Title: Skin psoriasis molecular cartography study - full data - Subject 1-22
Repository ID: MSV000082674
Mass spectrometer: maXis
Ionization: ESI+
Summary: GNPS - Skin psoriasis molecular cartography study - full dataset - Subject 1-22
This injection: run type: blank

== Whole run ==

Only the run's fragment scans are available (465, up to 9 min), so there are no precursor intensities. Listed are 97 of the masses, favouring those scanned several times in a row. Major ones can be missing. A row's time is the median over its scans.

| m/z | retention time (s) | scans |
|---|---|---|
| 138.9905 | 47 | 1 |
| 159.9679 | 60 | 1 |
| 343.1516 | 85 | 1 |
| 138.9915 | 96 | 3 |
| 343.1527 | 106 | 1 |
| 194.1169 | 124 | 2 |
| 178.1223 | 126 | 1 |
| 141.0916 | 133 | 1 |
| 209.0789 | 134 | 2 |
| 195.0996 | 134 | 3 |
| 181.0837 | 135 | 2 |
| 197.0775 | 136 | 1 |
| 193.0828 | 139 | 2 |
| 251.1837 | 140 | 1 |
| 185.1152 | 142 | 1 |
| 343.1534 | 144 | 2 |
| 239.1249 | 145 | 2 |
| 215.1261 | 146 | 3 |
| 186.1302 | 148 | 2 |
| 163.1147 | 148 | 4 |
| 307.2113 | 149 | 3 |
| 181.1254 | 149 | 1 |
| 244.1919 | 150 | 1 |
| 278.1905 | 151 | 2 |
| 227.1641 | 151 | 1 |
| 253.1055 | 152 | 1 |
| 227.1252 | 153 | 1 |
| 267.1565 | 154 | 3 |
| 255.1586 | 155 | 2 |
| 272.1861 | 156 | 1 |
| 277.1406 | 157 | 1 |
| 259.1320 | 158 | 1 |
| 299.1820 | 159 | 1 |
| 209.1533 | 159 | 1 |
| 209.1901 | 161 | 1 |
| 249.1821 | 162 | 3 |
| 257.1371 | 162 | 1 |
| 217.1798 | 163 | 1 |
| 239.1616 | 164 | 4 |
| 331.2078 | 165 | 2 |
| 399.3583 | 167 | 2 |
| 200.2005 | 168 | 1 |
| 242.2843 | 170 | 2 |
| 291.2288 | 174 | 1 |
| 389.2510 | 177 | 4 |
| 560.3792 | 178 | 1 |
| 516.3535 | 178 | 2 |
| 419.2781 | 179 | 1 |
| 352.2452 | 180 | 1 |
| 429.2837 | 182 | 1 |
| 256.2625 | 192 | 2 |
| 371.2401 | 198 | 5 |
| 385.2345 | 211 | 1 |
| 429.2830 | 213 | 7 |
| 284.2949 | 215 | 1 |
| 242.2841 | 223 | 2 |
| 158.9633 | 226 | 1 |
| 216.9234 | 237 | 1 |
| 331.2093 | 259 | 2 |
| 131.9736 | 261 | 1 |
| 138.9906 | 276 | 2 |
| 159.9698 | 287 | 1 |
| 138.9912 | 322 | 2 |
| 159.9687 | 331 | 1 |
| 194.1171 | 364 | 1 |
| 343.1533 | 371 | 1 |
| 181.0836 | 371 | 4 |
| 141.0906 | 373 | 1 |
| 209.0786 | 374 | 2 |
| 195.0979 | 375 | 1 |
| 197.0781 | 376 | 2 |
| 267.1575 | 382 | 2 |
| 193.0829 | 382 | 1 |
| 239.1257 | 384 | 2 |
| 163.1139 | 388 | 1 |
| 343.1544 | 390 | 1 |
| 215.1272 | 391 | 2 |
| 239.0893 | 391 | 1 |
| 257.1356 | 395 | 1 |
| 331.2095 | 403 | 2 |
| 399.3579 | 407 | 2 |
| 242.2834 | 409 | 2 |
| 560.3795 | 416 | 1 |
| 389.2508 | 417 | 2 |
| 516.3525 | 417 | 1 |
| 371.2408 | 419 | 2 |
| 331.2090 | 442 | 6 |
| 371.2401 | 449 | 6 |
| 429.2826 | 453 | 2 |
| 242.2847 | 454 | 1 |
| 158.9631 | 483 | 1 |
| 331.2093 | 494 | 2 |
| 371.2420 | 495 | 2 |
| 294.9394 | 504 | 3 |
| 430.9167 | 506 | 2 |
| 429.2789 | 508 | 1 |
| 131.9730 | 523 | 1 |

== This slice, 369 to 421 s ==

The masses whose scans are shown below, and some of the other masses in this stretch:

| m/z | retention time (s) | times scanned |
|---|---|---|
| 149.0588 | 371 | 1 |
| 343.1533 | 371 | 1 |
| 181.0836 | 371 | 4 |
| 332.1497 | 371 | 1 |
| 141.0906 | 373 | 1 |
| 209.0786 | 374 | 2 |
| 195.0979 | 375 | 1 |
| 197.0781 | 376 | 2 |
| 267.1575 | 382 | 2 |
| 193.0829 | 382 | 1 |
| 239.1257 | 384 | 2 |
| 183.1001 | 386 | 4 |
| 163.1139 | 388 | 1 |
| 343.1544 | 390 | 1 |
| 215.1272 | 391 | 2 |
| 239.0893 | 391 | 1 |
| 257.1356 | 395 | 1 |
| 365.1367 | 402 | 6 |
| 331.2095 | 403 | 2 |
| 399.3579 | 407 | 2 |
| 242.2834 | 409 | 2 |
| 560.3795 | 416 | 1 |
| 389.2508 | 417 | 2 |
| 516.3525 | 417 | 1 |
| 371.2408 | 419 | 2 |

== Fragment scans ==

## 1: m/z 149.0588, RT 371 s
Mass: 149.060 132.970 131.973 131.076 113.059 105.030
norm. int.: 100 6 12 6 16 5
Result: Tentative composition C9H9O2+.

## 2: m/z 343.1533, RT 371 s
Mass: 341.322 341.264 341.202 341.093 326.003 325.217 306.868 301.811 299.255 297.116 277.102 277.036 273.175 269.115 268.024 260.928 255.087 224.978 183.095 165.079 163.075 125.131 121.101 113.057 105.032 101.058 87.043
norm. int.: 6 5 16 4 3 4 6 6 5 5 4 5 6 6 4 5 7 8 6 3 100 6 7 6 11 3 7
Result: Tentatively Di(propylene glycol) dibenzoate, CC(COCC(C)OC(=O)c1ccccc1)OC(=O)c1ccccc1 (C20H22O5, [M+H]+). Confidence 0.60.
Peak assignments: 105.032 C7H5O+; 121.101 C9H13+; 163.075 C10H11O2+
Ranked candidates for C20H22O5 [M+H]+: Di(propylene glycol) dibenzoate, CC(COCC(C)OC(=O)c1ccccc1)OC(=O)c1ccccc1: 60%; 2-(2-benzoyloxypropoxy)propyl benzoate, CC(COC(=O)c1ccccc1)OCC(C)OC(=O)c1ccccc1: 5%; something else: 35%

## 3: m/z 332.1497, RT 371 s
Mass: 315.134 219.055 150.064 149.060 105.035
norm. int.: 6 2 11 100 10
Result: Tentative composition C18H22NO5+. This scan alone may not settle the call. Confidence 0.78.
Peak assignments: 149.060 C9H9O2+

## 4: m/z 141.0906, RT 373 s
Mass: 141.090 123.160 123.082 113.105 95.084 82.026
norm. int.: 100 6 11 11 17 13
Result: C8H13O2+; most likely C8H12O2 as [M+H]+. No structure assigned.

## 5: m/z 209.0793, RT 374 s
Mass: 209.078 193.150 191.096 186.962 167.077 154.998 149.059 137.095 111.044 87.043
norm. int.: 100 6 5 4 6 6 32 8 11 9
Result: Mass differences fit C2H4O2 to 149.059. Fragments with one fitting formula: 87.043 C4H7O2+. Formula candidates: C11H13O4+ 0.49.

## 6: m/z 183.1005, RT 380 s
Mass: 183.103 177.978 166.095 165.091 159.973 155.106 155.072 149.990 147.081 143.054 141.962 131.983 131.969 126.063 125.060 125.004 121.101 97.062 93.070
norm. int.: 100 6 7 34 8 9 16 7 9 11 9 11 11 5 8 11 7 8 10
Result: Tentative composition C10H15O3+.

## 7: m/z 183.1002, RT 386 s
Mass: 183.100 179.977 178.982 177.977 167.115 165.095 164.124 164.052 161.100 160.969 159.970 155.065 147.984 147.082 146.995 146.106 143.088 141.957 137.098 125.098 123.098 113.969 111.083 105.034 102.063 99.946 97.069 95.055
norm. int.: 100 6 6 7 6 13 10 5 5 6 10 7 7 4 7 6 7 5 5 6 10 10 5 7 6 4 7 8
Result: Tentative composition C10H15O3+. This scan alone may not settle the call.

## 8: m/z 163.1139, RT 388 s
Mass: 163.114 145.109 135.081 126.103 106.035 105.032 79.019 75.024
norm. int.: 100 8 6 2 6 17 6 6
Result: Fragments with one fitting formula: 135.081 C9H11O+, 79.019 C5H3O+.

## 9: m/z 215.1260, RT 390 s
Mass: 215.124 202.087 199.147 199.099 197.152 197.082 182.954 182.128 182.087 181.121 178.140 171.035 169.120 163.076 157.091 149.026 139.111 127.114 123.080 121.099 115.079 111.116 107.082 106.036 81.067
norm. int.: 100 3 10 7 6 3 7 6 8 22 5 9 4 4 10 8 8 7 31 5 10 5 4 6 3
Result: Mass differences fit CH2O2 to 169.120. Fragments with one fitting formula: 111.116 C8H15+.

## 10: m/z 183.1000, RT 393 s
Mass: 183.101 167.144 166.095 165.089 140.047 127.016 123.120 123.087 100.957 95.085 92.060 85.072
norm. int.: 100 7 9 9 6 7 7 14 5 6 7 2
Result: Mass differences fit H2O to 165.089.

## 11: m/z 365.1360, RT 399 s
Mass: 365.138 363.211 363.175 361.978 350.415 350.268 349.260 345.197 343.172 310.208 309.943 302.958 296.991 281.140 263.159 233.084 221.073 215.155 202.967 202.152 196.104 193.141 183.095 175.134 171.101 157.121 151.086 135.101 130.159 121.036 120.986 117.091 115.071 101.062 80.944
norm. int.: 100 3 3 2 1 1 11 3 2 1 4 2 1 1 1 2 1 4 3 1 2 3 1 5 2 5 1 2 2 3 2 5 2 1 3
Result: Fragments with one fitting formula: 135.101 C6H15O3+, 130.159 C8H20N+.

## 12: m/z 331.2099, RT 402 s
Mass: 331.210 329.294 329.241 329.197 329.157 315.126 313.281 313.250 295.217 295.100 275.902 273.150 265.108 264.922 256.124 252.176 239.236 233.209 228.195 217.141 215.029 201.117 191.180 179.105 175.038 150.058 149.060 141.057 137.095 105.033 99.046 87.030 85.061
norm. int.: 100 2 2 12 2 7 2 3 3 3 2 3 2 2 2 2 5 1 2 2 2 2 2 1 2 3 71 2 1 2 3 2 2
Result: Formula candidates: C17H31O6+ 0.30.

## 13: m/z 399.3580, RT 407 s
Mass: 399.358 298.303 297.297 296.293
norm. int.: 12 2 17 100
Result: [M+H]+ of C23H46N2O3; a weak lead is pendecamaine, CCCCCCCCCCCCCCCC(=O)NCCC[N+](C)(C)CC(=O)[O-] or something close to it. Confidence 0.52. Likely class: Carboxylic acids and derivatives.
Peak assignments: 296.293 C19H38NO+; 399.358 precursor
Ranked candidates for C23H46N2O3 [M+H]+: pendecamaine, CCCCCCCCCCCCCCCC(=O)NCCC[N+](C)(C)CC(=O)[O-]: 48%; something else: 52%

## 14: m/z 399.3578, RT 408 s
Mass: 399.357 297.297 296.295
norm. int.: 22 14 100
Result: Likely pendecamaine, CCCCCCCCCCCCCCCC(=O)NCCC[N+](C)(C)CC(=O)[O-] or a close isomer (C23H46N2O3, [M+H]+). Confidence 0.78.
Peak assignments: 296.295 C19H38NO+; 399.357 precursor

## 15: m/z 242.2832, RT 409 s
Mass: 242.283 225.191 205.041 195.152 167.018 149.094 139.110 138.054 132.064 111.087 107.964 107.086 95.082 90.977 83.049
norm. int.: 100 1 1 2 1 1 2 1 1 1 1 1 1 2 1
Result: Tentative composition C16H36N+. This scan alone may not settle the call.

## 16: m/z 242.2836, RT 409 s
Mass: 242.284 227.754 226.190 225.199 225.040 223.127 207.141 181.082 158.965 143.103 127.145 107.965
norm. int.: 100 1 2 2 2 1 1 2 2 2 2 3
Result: Tentative composition C16H36N+.

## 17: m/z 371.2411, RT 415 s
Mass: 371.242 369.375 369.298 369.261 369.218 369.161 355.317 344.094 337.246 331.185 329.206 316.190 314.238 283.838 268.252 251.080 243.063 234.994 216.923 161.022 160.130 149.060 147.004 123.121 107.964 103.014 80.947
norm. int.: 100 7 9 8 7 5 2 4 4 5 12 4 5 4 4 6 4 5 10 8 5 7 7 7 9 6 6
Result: Tentative composition C18H36NaO6+. This ion alone may not settle the call.

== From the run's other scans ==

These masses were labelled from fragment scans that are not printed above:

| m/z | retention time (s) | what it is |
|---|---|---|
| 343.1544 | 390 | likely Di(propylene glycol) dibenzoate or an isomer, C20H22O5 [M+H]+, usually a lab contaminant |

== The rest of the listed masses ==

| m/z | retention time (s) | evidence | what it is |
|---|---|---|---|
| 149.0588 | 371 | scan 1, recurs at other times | tentatively C9H9O2+ (perhaps background, or a peak's tail) |
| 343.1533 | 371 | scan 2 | tentatively Di(propylene glycol) dibenzoate, C20H22O5 [M+H]+, usually a lab contaminant |
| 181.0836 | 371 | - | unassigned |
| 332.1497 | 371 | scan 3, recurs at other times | tentatively C18H22NO5+ (perhaps background, or a peak's tail) |
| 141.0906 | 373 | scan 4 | probably C8H12O2 [M+H]+ |
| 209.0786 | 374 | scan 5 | unassigned |
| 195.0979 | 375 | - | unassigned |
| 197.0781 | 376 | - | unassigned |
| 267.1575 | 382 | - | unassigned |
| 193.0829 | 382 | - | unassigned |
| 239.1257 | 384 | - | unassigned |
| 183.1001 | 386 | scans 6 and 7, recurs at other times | tentatively C10H15O3+ (perhaps background, or a peak's tail) |
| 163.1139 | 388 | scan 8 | unassigned |
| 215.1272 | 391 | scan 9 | unassigned |
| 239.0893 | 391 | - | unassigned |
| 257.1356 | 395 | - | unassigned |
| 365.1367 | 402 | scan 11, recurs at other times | unassigned (perhaps background, or a peak's tail) |
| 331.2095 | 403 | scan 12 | unassigned |
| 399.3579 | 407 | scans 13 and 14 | likely pendecamaine or an isomer, C23H46N2O3 [M+H]+, usually a lab contaminant |
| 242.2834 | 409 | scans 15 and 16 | tentatively C16H36N+ |
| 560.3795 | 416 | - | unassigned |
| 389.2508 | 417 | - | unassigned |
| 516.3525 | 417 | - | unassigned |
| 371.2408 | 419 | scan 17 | tentatively C18H36NaO6+ |